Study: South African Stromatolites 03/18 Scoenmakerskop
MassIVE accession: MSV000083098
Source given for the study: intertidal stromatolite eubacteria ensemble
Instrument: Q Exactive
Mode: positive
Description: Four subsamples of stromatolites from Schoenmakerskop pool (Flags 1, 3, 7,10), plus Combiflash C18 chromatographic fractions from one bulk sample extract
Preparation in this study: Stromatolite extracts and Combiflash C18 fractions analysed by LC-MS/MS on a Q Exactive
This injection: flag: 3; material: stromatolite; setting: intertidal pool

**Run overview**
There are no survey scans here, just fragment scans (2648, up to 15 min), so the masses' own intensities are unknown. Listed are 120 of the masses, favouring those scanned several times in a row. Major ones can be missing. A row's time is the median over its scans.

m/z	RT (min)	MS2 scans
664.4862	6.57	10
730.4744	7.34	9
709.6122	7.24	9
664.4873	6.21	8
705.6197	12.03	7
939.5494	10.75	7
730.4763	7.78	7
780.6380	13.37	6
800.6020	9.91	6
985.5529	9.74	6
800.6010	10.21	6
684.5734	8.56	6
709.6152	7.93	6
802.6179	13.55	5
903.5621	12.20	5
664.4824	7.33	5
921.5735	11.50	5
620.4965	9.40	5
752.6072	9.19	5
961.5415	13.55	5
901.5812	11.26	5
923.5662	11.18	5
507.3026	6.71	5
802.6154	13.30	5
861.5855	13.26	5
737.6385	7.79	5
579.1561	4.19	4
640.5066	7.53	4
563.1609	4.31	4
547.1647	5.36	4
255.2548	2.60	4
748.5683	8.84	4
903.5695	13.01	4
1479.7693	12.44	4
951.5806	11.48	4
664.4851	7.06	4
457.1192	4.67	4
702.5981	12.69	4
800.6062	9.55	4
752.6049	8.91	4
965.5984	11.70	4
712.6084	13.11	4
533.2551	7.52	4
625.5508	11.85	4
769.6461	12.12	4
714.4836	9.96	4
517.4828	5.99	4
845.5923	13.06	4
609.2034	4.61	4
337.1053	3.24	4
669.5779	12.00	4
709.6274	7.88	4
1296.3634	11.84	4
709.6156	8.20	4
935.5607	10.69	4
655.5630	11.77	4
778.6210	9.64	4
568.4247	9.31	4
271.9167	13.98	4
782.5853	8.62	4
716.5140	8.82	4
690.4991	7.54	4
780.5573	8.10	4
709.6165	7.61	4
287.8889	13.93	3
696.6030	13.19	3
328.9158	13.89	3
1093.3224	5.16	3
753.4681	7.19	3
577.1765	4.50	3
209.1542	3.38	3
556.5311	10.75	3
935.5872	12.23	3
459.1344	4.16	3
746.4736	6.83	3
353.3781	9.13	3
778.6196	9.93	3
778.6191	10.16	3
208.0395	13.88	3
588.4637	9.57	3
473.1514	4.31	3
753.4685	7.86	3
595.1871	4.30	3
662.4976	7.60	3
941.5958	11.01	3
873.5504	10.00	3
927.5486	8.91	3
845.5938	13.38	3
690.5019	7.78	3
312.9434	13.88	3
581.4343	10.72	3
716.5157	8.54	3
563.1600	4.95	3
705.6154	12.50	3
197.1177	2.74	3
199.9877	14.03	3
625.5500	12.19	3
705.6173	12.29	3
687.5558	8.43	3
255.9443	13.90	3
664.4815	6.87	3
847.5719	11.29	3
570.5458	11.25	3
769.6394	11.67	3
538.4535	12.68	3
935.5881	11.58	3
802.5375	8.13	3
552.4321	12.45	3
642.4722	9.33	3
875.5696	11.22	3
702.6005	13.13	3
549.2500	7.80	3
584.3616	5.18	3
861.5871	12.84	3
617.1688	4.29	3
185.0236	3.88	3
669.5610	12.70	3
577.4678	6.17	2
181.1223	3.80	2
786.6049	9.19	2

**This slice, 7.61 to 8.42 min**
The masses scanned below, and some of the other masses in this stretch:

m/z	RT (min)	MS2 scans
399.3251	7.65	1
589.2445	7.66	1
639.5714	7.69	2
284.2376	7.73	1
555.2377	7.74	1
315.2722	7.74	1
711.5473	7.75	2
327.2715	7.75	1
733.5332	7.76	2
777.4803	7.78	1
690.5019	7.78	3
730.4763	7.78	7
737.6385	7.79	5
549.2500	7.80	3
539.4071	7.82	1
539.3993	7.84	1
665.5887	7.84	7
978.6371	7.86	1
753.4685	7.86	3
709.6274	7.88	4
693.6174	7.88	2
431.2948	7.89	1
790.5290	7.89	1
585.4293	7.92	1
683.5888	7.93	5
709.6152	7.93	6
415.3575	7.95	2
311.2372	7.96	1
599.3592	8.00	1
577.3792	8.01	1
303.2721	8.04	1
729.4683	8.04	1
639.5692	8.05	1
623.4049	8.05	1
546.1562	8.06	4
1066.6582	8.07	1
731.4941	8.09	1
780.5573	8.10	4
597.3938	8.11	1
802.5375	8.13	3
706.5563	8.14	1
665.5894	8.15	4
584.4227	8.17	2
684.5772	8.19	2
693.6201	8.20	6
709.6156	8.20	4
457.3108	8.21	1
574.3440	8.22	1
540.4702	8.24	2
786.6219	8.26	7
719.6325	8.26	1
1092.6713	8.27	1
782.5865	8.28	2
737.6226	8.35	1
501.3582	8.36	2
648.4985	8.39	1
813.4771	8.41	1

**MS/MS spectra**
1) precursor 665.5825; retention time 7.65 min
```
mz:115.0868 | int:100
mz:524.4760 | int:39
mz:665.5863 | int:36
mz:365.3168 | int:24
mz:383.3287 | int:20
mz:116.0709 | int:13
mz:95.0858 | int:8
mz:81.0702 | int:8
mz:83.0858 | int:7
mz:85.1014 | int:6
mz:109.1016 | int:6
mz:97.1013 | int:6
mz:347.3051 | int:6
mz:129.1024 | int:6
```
Ion C40H77N2O5+, likely [M+H]+ of C40H76N2O5; structure open.
Structure candidates for C40H76N2O5 [M+H]+, most likely first: CCCCCCCCC=CCCCCCCCC(=O)OC(CCCCCCCCCCCCCC)CC(=O)NC(CCCN)C(=O)O (in silico) 0.18 | CCCCCCCCC=CCCCCCCCC(=O)OC(CCCCCCCC)CCCCCCCC(=O)NC(CCCN)C(=O)O 0.09 | other 0.73
Peaks: m/z 81.0702 C6H9+ | m/z 83.0858 C6H11+ | m/z 85.1014 C6H13+ | m/z 95.0858 C7H11+ | m/z 97.1013 C7H13+ | m/z 109.1016 C8H13+ | m/z 115.0868 C5H11N2O+ | m/z 116.0709 C5H10NO2+ | m/z 129.1024 C6H13N2O+ | m/z 347.3051 C22H39N2O+ | m/z 365.3168 C22H41N2O2+ | m/z 383.3287 C22H43N2O3+ | m/z 665.5863 C40H77N2O5+ (precursor)

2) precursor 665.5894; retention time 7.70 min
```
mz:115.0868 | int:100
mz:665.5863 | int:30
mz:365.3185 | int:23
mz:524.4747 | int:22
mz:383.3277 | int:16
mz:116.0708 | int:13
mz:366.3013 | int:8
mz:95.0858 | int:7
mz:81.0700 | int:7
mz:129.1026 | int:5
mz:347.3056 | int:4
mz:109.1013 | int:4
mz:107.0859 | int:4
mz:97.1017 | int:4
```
Ion C40H77N2O5+, likely [M+H]+ of C40H76N2O5; structure open.
Structure candidates for C40H76N2O5 [M+H]+, most likely first: CCCCCCCCC=CCCCCCCCC(=O)OC(CCCCCCCCCCCCCC)CC(=O)NC(CCCN)C(=O)O (in silico) 0.18 | CCCCCCCCC=CCCCCCCCC(=O)OC(CCCCCCCC)CCCCCCCC(=O)NC(CCCN)C(=O)O 0.09 | other 0.73
Peaks: m/z 81.0700 C6H9+ | m/z 95.0858 C7H11+ | m/z 109.1013 C8H13+ | m/z 115.0868 C5H11N2O+ | m/z 116.0708 C5H10NO2+ | m/z 129.1026 C6H13N2O+ | m/z 347.3056 C22H39N2O+ | m/z 366.3013 C22H40NO3+ | m/z 383.3277 C22H43N2O3+ | m/z 665.5863 C40H77N2O5+ (precursor)

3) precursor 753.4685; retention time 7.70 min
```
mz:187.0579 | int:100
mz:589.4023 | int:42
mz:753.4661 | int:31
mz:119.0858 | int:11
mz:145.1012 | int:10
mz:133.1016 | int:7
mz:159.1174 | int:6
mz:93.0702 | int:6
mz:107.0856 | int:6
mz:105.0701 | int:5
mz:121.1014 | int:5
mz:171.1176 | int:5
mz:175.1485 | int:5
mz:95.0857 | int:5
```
Ion C46H66NaO7+, likely [M+Na]+ of C46H66O7; structure open. Class: Prenol lipids.
Structure candidates for C46H66O7 [M+Na]+, most likely first: Myxoxanthophyll, CC(C=CC=C(C)C=CC=C(C)C=CC(OC1OC(C)C(O)C(O)C1O)C(C)(C)O)=CC=CC=C(C)C=CC=C(C)C=CC1=C(C)CC(O)CC1(C)C 0.13 | other 0.87
Peaks: m/z 93.0702 C7H9+ | m/z 95.0857 C7H11+ | m/z 105.0701 C8H9+ | m/z 107.0856 C8H11+ | m/z 119.0858 C9H11+ | m/z 121.1014 C9H13+ | m/z 133.1016 C10H13+ | m/z 145.1012 C11H13+ | m/z 159.1174 C12H15+ | m/z 171.1176 C13H15+ | m/z 175.1485 C13H19+ | m/z 187.0579 C6H12NaO5+ | m/z 589.4023 C40H54NaO2+ | m/z 753.4661 C46H66NaO7+ (precursor)

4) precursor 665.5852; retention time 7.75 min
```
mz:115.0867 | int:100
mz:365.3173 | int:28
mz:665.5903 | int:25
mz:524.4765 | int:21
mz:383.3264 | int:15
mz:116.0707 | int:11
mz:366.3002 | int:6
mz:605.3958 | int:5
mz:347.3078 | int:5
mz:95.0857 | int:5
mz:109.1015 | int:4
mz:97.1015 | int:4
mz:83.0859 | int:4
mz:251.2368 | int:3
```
Ion C40H77N2O5+, likely [M+H]+ of C40H76N2O5; structure open.
Structure candidates for C40H76N2O5 [M+H]+, most likely first: CCCCCCCCC=CCCCCCCCC(=O)OC(CCCCCCCCCCCCCC)CC(=O)NC(CCCN)C(=O)O (in silico) 0.18 | CCCCCCCCC=CCCCCCCCC(=O)OC(CCCCCCCC)CCCCCCCC(=O)NC(CCCN)C(=O)O 0.09 | other 0.73
Peaks: m/z 83.0859 C6H11+ | m/z 95.0857 C7H11+ | m/z 97.1015 C7H13+ | m/z 109.1015 C8H13+ | m/z 115.0867 C5H11N2O+ | m/z 116.0707 C5H10NO2+ | m/z 347.3078 C22H39N2O+ | m/z 365.3173 C22H41N2O2+ | m/z 366.3002 C22H40NO3+ | m/z 383.3264 C22H43N2O3+ | m/z 665.5903 C40H77N2O5+ (precursor)

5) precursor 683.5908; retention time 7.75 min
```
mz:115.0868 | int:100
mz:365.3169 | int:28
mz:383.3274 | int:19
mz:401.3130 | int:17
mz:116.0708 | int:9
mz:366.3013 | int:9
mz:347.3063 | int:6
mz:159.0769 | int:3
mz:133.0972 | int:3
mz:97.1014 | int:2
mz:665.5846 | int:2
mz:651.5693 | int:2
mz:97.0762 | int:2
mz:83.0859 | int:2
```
Ion C40H79N2O6+, likely [M+H]+ of C40H78N2O6; structure open.
Peaks: m/z 115.0868 C5H11N2O+ | m/z 116.0708 C5H10NO2+ | m/z 347.3063 C22H39N2O+ | m/z 365.3169 C22H41N2O2+ | m/z 366.3013 C22H40NO3+ | m/z 383.3274 C22H43N2O3+

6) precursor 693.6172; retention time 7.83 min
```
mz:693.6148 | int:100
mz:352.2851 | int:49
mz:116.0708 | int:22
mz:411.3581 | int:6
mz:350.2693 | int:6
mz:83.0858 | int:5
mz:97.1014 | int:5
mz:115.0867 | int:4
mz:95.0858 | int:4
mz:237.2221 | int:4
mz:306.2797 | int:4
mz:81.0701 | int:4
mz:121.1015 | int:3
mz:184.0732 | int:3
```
Best ion formula, uncertain: C42H81N2O5+. The call may need more than this one scan.
Peaks: m/z 81.0701 C6H9+ | m/z 83.0858 C6H11+ | m/z 95.0858 C7H11+ | m/z 97.1014 C7H13+ | m/z 115.0867 C5H11N2O+ | m/z 116.0708 C5H10NO2+ | m/z 121.1015 C9H13+ | m/z 237.2221 C16H29O+ | m/z 306.2797 C20H36NO+ | m/z 350.2693 C21H36NO3+ | m/z 352.2851 C21H38NO3+ | m/z 411.3581 C24H47N2O3+ | m/z 693.6148 C42H81N2O5+ (precursor)

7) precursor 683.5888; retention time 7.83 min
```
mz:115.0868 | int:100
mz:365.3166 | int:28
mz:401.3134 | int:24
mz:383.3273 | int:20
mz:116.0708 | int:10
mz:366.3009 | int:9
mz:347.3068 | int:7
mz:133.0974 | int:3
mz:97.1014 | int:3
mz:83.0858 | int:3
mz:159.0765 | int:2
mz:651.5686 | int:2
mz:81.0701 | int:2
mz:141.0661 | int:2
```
Ion C40H79N2O6+, likely [M+H]+ of C40H78N2O6; structure open. A better scan would help confirm this.
Peaks: m/z 115.0868 C5H11N2O+ | m/z 116.0708 C5H10NO2+ | m/z 347.3068 C22H39N2O+ | m/z 365.3166 C22H41N2O2+ | m/z 366.3009 C22H40NO3+ | m/z 383.3273 C22H43N2O3+

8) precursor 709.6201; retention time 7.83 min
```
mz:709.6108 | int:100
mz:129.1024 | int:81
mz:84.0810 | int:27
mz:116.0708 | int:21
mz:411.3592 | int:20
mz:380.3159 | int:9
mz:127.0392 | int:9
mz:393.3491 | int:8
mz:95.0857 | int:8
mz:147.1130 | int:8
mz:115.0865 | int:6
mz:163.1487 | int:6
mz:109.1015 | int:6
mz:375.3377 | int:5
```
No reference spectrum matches. No confident formula. Low-mass fragments fit 163.1487 C12H19+, 116.0708 C5H10NO2+, 115.0865 C5H11N2O+, 109.1015 C8H13+, 95.0857 C7H11+, 84.0810 C5H10N+. Often a marker: 84.0810 (lysine or pipecolate immonium); isomers are possible.

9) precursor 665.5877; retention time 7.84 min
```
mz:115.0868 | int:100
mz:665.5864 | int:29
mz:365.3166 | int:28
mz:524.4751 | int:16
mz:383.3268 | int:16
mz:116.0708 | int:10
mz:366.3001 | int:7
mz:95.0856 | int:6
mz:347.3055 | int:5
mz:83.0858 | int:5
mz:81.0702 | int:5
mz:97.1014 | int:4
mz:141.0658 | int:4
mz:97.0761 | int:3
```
Ion C40H77N2O5+, likely [M+H]+ of C40H76N2O5; structure open. Class: Carboxylic acids and derivatives.
Structure candidates for C40H76N2O5 [M+H]+, most likely first: CCCCCCCCC=CCCCCCCCC(=O)OC(CCCCCCCCCCCCCC)CC(=O)NC(CCCN)C(=O)O (in silico) 0.18 | CCCCCCCCC=CCCCCCCCC(=O)OC(CCCCCCCC)CCCCCCCC(=O)NC(CCCN)C(=O)O 0.09 | other 0.73
Peaks: m/z 81.0702 C6H9+ | m/z 83.0858 C6H11+ | m/z 95.0856 C7H11+ | m/z 97.1014 C7H13+ | m/z 115.0868 C5H11N2O+ | m/z 116.0708 C5H10NO2+ | m/z 347.3055 C22H39N2O+ | m/z 365.3166 C22H41N2O2+ | m/z 366.3001 C22H40NO3+ | m/z 383.3268 C22H43N2O3+ | m/z 665.5864 C40H77N2O5+ (precursor)

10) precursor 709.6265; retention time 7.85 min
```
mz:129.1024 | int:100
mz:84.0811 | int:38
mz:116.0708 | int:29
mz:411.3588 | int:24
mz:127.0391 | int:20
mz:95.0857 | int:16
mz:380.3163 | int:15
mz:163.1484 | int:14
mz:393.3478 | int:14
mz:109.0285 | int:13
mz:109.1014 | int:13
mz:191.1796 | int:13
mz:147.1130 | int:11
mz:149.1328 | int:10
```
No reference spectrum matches. No confident formula. Low-mass fragments fit 163.1484 C12H19+, 149.1328 C11H17+, 116.0708 C5H10NO2+, 109.1014 C8H13+, 95.0857 C7H11+, 84.0811 C5H10N+. Often a marker: 84.0811 (lysine or pipecolate immonium); isomers are possible.

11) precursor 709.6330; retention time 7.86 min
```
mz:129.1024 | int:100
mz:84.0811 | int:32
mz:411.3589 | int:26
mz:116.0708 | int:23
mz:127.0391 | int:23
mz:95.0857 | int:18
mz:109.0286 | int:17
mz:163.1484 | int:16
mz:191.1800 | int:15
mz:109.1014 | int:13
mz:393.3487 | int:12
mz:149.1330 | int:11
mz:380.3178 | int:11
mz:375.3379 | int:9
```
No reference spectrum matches. No confident formula. Low-mass fragments fit 163.1484 C12H19+, 149.1330 C11H17+, 116.0708 C5H10NO2+, 109.1014 C8H13+, 95.0857 C7H11+, 84.0811 C5H10N+. Often a marker: 84.0811 (lysine or pipecolate immonium); isomers are possible.

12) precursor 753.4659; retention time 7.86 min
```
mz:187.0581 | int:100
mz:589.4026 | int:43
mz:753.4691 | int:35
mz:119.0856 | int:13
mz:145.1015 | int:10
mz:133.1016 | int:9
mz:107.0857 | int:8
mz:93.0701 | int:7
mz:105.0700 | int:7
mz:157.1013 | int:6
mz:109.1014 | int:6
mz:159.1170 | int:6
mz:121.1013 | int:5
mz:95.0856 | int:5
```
Ion C46H66NaO7+, likely [M+Na]+ of C46H66O7; structure open.
Structure candidates for C46H66O7 [M+Na]+, most likely first: Myxoxanthophyll, CC(C=CC=C(C)C=CC=C(C)C=CC(OC1OC(C)C(O)C(O)C1O)C(C)(C)O)=CC=CC=C(C)C=CC=C(C)C=CC1=C(C)CC(O)CC1(C)C 0.13 | other 0.87
Peaks: m/z 93.0701 C7H9+ | m/z 95.0856 C7H11+ | m/z 105.0700 C8H9+ | m/z 107.0857 C8H11+ | m/z 109.1014 C8H13+ | m/z 119.0856 C9H11+ | m/z 121.1013 C9H13+ | m/z 133.1016 C10H13+ | m/z 145.1015 C11H13+ | m/z 157.1013 C12H13+ | m/z 159.1170 C12H15+ | m/z 187.0581 C6H12NaO5+ | m/z 589.4026 C40H54NaO2+ | m/z 753.4691 C46H66NaO7+ (precursor)

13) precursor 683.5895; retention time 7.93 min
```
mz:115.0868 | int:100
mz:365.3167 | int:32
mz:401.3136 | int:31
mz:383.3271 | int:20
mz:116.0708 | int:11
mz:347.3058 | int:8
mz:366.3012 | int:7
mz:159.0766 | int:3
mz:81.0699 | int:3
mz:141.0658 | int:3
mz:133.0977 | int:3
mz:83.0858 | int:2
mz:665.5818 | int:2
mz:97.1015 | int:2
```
Ion C40H79N2O6+, likely [M+H]+ of C40H78N2O6; structure open. Class: Carboxylic acids and derivatives.
Peaks: m/z 115.0868 C5H11N2O+ | m/z 116.0708 C5H10NO2+ | m/z 347.3058 C22H39N2O+ | m/z 365.3167 C22H41N2O2+ | m/z 366.3012 C22H40NO3+ | m/z 383.3271 C22H43N2O3+

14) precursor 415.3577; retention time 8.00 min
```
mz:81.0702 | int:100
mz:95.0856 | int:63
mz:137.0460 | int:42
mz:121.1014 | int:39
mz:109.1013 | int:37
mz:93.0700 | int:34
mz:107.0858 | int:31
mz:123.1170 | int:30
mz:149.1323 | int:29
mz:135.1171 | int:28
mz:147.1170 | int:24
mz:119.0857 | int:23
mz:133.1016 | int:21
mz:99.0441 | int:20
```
The ion is C28H47O2+.
Peaks: m/z 81.0702 C6H9+ | m/z 93.0700 C7H9+ | m/z 95.0856 C7H11+ | m/z 99.0441 C5H7O2+ | m/z 107.0858 C8H11+ | m/z 109.1013 C8H13+ | m/z 119.0857 C9H11+ | m/z 121.1014 C9H13+ | m/z 123.1170 C9H15+ | m/z 133.1016 C10H13+ | m/z 135.1171 C10H15+ | m/z 147.1170 C11H15+ | m/z 149.1323 C11H17+

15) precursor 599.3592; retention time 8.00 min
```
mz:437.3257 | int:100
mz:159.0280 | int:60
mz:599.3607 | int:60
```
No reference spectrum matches. Candidate ion formulas, none certain: C35H51O8+ 0.35.

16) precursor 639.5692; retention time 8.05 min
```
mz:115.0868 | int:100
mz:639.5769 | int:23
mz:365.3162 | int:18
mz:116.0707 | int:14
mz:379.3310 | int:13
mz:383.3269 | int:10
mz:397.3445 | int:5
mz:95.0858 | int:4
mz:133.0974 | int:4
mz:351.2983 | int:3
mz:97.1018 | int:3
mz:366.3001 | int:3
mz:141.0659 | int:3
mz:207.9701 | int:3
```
NAOrn 16:0/17:0, CCCCCCCCCCCCCCCC(=O)OC(CCCCCCCC)CCCCCCCC(=O)NC(CCCN)C(=O)O or a close isomer (C38H74N2O5, [M+H]+).
Peaks: m/z 95.0858 C7H11+ | m/z 115.0868 C5H11N2O+ | m/z 116.0707 C5H10NO2+ | m/z 365.3162 C22H41N2O2+ | m/z 379.3310 C23H43N2O2+ | m/z 383.3269 C22H43N2O3+ | m/z 397.3445 C23H45N2O3+

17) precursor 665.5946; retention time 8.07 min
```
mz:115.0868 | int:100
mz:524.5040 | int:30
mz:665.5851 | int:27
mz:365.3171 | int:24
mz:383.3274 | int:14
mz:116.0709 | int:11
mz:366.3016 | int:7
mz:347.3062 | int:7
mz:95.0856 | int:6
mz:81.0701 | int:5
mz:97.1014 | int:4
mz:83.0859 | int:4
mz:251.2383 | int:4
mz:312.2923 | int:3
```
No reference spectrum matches. Candidate ion formulas, none certain: C44H77N2O2+ 0.10. Low-mass fragments fit 116.0709 C5H10NO2+, 115.0868 C5H11N2O+, 95.0856 C7H11+.

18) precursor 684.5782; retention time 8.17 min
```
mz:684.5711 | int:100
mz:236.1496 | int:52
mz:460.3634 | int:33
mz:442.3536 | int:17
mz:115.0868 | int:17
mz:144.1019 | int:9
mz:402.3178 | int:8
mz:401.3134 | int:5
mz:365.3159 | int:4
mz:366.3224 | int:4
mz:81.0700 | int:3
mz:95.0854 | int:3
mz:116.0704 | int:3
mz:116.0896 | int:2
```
Lipid: DGTS 30:0 (C40H77NO7, [M+H]+).
Peaks: m/z 81.0700 C6H9+ | m/z 95.0854 C7H11+ | m/z 116.0704 C5H10NO2+ | m/z 144.1019 C7H14NO2+ | m/z 236.1496 C10H22NO5+ | m/z 442.3536 C25H48NO5+ | m/z 460.3634 C25H50NO6+ | m/z 684.5711 C40H78NO7+ (precursor)

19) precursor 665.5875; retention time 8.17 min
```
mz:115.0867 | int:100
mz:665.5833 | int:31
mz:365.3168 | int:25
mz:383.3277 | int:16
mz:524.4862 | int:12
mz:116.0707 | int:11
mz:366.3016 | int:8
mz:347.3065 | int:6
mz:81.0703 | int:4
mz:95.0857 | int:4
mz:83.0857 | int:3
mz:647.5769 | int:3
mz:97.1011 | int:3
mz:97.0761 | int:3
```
Ion C40H77N2O5+, likely [M+H]+ of C40H76N2O5; structure open.
Structure candidates for C40H76N2O5 [M+H]+, most likely first: CCCCCCCCC=CCCCCCCCC(=O)OC(CCCCCCCCCCCCCC)CC(=O)NC(CCCN)C(=O)O (in silico) 0.18 | CCCCCCCCC=CCCCCCCCC(=O)OC(CCCCCCCC)CCCCCCCC(=O)NC(CCCN)C(=O)O 0.09 | other 0.73
Peaks: m/z 81.0703 C6H9+ | m/z 115.0867 C5H11N2O+ | m/z 116.0707 C5H10NO2+ | m/z 347.3065 C22H39N2O+ | m/z 365.3168 C22H41N2O2+ | m/z 366.3016 C22H40NO3+ | m/z 383.3277 C22H43N2O3+ | m/z 665.5833 C40H77N2O5+ (precursor)

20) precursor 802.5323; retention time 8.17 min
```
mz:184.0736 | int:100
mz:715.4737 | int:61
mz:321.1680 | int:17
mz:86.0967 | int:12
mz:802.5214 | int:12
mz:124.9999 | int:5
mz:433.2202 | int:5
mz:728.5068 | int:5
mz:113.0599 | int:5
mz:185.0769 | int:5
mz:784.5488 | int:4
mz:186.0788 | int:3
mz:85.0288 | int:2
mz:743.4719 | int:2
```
Best ion formula, uncertain: C44H78NNaO8P+. Class: Glycerophospholipids. Another ion of the same compound would help confirm this.
Peaks: m/z 86.0967 C5H12N+ | m/z 113.0599 C6H9O2+ | m/z 715.4737 C42H68O7P+

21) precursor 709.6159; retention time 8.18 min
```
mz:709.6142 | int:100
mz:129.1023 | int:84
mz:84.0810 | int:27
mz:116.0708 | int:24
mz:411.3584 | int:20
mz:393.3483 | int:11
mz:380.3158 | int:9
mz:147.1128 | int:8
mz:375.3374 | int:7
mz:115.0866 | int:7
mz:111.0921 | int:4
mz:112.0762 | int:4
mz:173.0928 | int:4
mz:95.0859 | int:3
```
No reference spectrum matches. No confident formula. Low-mass fragments fit 147.1128 C6H15N2O2+, 116.0708 C5H10NO2+, 115.0866 C5H11N2O+, 84.0810 C5H10N+. Often a marker: 84.0810 (lysine or pipecolate immonium); isomers are possible.

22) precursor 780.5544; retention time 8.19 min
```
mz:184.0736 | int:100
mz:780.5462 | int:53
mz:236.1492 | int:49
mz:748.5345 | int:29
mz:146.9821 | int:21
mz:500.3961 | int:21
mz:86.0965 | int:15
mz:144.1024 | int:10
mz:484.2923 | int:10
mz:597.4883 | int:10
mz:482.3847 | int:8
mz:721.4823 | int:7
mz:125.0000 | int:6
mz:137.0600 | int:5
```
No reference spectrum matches. No confident formula. Low-mass fragments fit 144.1024 C7H14NO2+, 86.0965 C5H12N+.

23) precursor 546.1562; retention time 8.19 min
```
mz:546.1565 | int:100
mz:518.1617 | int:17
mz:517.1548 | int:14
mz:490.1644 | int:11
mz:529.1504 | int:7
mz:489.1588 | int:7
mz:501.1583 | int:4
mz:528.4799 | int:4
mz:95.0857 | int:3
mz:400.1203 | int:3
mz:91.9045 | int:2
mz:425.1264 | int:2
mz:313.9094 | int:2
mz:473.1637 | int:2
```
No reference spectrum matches. Candidate ion formulas, none certain: C33H24NO7+ 0.14. Mass differences fit CO to 518.1617. Low-mass fragments fit 95.0857 C7H11+.

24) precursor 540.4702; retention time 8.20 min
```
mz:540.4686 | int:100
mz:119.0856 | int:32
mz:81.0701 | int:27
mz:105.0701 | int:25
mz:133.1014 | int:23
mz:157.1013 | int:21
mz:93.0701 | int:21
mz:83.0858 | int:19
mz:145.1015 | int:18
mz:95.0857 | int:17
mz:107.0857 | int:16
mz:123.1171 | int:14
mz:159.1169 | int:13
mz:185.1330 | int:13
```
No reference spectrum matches. No confident formula. Low-mass fragments fit 159.1169 C12H15+, 157.1013 C12H13+, 145.1015 C11H13+, 133.1014 C10H13+, 123.1171 C9H15+, 119.0856 C9H11+, 107.0857 C8H11+, 105.0701 C8H9+, 95.0857 C7H11+, 93.0701 C7H9+, 83.0858 C6H11+, 81.0701 C6H9+.

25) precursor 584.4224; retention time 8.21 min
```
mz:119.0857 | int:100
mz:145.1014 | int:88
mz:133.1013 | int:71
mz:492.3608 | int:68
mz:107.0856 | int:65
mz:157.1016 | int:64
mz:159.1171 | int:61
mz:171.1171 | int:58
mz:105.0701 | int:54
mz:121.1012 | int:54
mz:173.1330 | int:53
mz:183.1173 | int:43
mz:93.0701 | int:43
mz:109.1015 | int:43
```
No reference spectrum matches. No confident formula. Low-mass fragments fit 173.1330 C13H17+, 171.1171 C13H15+, 159.1171 C12H15+, 157.1016 C12H13+, 145.1014 C11H13+, 133.1013 C10H13+, 121.1012 C9H13+, 119.0857 C9H11+, 109.1015 C8H13+, 107.0856 C8H11+, 105.0701 C8H9+, 93.0701 C7H9+.

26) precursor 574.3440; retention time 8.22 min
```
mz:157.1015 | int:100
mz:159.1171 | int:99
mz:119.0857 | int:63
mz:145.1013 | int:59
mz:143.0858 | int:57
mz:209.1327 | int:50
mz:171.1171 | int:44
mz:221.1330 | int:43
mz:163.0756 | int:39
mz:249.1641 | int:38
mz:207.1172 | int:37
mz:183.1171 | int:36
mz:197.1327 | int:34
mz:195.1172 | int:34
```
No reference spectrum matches. Candidate ion formulas, none certain: C25H52NO13+ 0.10. Low-mass fragments fit 171.1171 C13H15+, 159.1171 C12H15+, 157.1015 C12H13+, 145.1013 C11H13+, 143.0858 C11H11+, 119.0857 C9H11+.

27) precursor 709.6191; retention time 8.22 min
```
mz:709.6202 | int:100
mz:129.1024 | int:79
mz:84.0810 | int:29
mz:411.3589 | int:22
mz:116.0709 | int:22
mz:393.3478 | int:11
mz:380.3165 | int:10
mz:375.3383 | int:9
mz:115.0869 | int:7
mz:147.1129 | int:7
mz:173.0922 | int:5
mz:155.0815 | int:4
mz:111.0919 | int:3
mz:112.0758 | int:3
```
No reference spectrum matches. No confident formula. Low-mass fragments fit 147.1129 C6H15N2O2+, 116.0709 C5H10NO2+, 115.0869 C5H11N2O+, 84.0810 C5H10N+. Often a marker: 84.0810 (lysine or pipecolate immonium); isomers are possible.

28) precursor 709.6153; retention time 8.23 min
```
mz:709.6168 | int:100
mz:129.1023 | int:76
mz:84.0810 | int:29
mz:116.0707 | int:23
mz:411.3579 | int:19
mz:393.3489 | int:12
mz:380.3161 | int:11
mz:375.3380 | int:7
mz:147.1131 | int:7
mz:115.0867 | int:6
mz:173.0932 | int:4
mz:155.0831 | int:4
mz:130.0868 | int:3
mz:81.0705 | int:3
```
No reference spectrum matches. No confident formula. Low-mass fragments fit 116.0707 C5H10NO2+, 115.0867 C5H11N2O+, 84.0810 C5H10N+. Often a marker: 84.0810 (lysine or pipecolate immonium); isomers are possible.

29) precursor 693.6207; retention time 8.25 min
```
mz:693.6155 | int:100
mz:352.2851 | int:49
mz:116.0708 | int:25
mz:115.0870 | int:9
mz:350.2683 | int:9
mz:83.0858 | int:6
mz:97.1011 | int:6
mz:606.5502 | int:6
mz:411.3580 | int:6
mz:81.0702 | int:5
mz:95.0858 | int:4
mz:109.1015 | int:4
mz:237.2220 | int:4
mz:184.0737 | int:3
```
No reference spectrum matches. No confident formula. Low-mass fragments fit 116.0708 C5H10NO2+, 115.0870 C5H11N2O+, 109.1015 C8H13+, 97.1011 C7H13+, 95.0858 C7H11+, 83.0858 C6H11+, 81.0702 C6H9+.

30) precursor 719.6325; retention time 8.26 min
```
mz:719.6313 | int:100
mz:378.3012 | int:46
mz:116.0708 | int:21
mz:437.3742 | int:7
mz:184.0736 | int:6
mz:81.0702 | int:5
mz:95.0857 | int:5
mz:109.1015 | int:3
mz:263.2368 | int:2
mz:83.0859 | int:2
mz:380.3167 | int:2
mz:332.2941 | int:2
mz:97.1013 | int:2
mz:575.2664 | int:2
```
Best ion formula, uncertain: C44H83N2O5+.
Peaks: m/z 81.0702 C6H9+ | m/z 83.0859 C6H11+ | m/z 95.0857 C7H11+ | m/z 97.1013 C7H13+ | m/z 109.1015 C8H13+ | m/z 116.0708 C5H10NO2+ | m/z 263.2368 C18H31O+ | m/z 332.2941 C22H38NO+ | m/z 378.3012 C23H40NO3+ | m/z 380.3167 C23H42NO3+ | m/z 437.3742 C26H49N2O3+ | m/z 719.6313 C44H83N2O5+ (precursor)

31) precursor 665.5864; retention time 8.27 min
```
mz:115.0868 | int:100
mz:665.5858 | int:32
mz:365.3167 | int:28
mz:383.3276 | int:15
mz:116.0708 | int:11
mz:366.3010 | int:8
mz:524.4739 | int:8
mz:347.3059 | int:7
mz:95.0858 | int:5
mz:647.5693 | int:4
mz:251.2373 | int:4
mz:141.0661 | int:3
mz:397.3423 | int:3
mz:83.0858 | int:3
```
Ion C40H77N2O5+, likely [M+H]+ of C40H76N2O5; structure open. Class: Carboxylic acids and derivatives.
Structure candidates for C40H76N2O5 [M+H]+, most likely first: CCCCCCCCC=CCCCCCCCC(=O)OC(CCCCCCCCCCCCCC)CC(=O)NC(CCCN)C(=O)O (in silico) 0.18 | CCCCCCCCC=CCCCCCCCC(=O)OC(CCCCCCCC)CCCCCCCC(=O)NC(CCCN)C(=O)O 0.09 | other 0.73
Peaks: m/z 95.0858 C7H11+ | m/z 115.0868 C5H11N2O+ | m/z 116.0708 C5H10NO2+ | m/z 347.3059 C22H39N2O+ | m/z 365.3167 C22H41N2O2+ | m/z 366.3010 C22H40NO3+ | m/z 383.3276 C22H43N2O3+ | m/z 665.5858 C40H77N2O5+ (precursor)

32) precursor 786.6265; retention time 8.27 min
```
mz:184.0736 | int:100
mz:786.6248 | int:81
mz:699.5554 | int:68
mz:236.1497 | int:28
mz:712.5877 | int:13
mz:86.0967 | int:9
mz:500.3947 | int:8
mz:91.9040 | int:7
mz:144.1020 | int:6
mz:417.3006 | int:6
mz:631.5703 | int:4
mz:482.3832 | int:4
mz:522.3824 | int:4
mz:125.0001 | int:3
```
DGTS or DGTA betaine lipid; DGTS 38:5; C48H83NO7; [M+H]+. Only the total of carbons and double bonds is known.
Peaks: m/z 144.1020 C7H14NO2+ | m/z 236.1497 C10H22NO5+ | m/z 417.3006 C26H41O4+ | m/z 482.3832 C28H52NO5+ | m/z 500.3947 C28H54NO6+ | m/z 699.5554 C44H75O6+ | m/z 712.5877 C45H78NO5+ | m/z 786.6248 C48H84NO7+ (precursor)

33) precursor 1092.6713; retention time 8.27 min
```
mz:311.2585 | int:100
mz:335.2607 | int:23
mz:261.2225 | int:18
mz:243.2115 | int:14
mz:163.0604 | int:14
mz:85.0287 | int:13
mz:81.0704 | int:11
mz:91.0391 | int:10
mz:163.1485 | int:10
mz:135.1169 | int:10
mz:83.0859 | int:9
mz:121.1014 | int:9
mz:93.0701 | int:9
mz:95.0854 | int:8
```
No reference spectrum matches. No confident formula. Low-mass fragments fit 163.1485 C12H19+, 135.1169 C10H15+, 121.1014 C9H13+, 95.0854 C7H11+, 93.0701 C7H9+, 91.0391 C3H7O3+, 85.0287 C4H5O2+, 83.0859 C6H11+, 81.0704 C6H9+.

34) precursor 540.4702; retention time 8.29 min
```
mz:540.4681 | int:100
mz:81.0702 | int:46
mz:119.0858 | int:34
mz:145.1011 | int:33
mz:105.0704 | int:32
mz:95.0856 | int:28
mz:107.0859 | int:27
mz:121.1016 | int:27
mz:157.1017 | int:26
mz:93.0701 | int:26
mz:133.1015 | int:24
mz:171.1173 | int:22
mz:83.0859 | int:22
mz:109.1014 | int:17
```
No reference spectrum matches. No confident formula. Low-mass fragments fit 171.1173 C13H15+, 157.1017 C12H13+, 145.1011 C11H13+, 133.1015 C10H13+, 121.1016 C9H13+, 119.0858 C9H11+, 109.1014 C8H13+, 107.0859 C8H11+, 105.0704 C8H9+, 95.0856 C7H11+, 93.0701 C7H9+, 83.0859 C6H11+, 81.0702 C6H9+.

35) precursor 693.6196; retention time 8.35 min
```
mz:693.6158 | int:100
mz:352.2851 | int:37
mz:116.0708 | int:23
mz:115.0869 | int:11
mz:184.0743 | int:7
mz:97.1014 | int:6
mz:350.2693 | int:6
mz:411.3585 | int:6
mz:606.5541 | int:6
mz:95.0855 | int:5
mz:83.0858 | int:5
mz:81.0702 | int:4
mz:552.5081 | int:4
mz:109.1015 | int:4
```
Best ion formula, uncertain: C42H81N2O5+. A better scan would help confirm this.
Peaks: m/z 81.0702 C6H9+ | m/z 83.0858 C6H11+ | m/z 95.0855 C7H11+ | m/z 97.1014 C7H13+ | m/z 109.1015 C8H13+ | m/z 115.0869 C5H11N2O+ | m/z 116.0708 C5H10NO2+ | m/z 350.2693 C21H36NO3+ | m/z 352.2851 C21H38NO3+ | m/z 411.3585 C24H47N2O3+ | m/z 693.6158 C42H81N2O5+ (precursor)

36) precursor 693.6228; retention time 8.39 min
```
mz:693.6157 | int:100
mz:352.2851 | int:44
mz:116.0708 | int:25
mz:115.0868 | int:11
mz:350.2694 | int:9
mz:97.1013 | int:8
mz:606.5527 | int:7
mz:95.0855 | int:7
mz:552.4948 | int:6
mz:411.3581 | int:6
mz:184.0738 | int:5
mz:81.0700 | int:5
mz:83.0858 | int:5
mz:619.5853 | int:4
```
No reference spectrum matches. No confident formula. Low-mass fragments fit 116.0708 C5H10NO2+, 115.0868 C5H11N2O+, 97.1013 C7H13+, 95.0855 C7H11+, 83.0858 C6H11+, 81.0700 C6H9+.

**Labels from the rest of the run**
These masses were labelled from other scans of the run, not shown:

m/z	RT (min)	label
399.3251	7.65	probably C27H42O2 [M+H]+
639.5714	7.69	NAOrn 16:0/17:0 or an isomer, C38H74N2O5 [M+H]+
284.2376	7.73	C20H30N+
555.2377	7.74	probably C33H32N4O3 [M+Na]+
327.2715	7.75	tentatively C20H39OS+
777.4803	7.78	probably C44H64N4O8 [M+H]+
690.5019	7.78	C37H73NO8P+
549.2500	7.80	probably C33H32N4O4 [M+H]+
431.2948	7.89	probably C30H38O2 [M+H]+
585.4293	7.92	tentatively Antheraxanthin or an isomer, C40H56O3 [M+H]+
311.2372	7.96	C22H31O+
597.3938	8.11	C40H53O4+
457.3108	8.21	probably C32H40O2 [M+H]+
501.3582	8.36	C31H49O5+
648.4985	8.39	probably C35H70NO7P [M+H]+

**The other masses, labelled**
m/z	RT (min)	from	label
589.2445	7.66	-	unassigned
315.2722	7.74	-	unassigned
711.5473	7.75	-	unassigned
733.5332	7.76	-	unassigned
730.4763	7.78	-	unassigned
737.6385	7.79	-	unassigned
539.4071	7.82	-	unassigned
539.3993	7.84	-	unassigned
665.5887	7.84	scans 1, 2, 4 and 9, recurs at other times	probably C40H76N2O5 [M+H]+ (perhaps background, or a peak's tail)
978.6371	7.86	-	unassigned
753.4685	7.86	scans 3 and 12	probably C46H66O7 [M+Na]+
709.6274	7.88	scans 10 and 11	unassigned
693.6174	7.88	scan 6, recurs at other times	tentatively C42H81N2O5+ (perhaps background, or a peak's tail)
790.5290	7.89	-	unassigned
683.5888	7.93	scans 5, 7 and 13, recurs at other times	probably C40H78N2O6 [M+H]+ (perhaps background, or a peak's tail)
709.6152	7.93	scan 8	unassigned
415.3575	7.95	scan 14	C28H47O2+
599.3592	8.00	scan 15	unassigned
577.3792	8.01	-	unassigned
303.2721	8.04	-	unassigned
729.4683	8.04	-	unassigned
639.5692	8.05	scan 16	NAOrn 16:0/17:0 or an isomer, C38H74N2O5 [M+H]+
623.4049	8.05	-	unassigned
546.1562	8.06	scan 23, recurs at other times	unassigned (perhaps background, or a peak's tail)
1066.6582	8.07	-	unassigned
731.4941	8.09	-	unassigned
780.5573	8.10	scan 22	unassigned
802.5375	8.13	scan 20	tentatively C44H78NNaO8P+
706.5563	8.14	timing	probably [M+Na]+ of the molecule that gives 684.5772 (DGTS 30:0)
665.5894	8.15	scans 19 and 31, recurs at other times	probably C40H76N2O5 [M+H]+ (perhaps background, or a peak's tail)
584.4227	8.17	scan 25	unassigned
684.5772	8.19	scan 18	DGTS 30:0, C40H77NO7 [M+H]+
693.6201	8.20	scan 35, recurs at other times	tentatively C42H81N2O5+ (perhaps background, or a peak's tail)
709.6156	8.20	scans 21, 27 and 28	unassigned
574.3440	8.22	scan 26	unassigned
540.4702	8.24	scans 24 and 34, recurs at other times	unassigned (perhaps background, or a peak's tail)
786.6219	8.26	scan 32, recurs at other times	DGTS 38:5, C48H83NO7 [M+H]+ (perhaps background, or a peak's tail)
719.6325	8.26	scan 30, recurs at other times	tentatively C44H83N2O5+ (perhaps background, or a peak's tail)
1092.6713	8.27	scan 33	unassigned
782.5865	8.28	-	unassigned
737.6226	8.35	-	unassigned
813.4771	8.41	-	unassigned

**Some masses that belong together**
- At 8.19 min, 2 masses probably come from one molecule, DGTS 30:0 (C40H77NO7): 684.5772 [M+H]+ and 706.5563 [M+Na]+.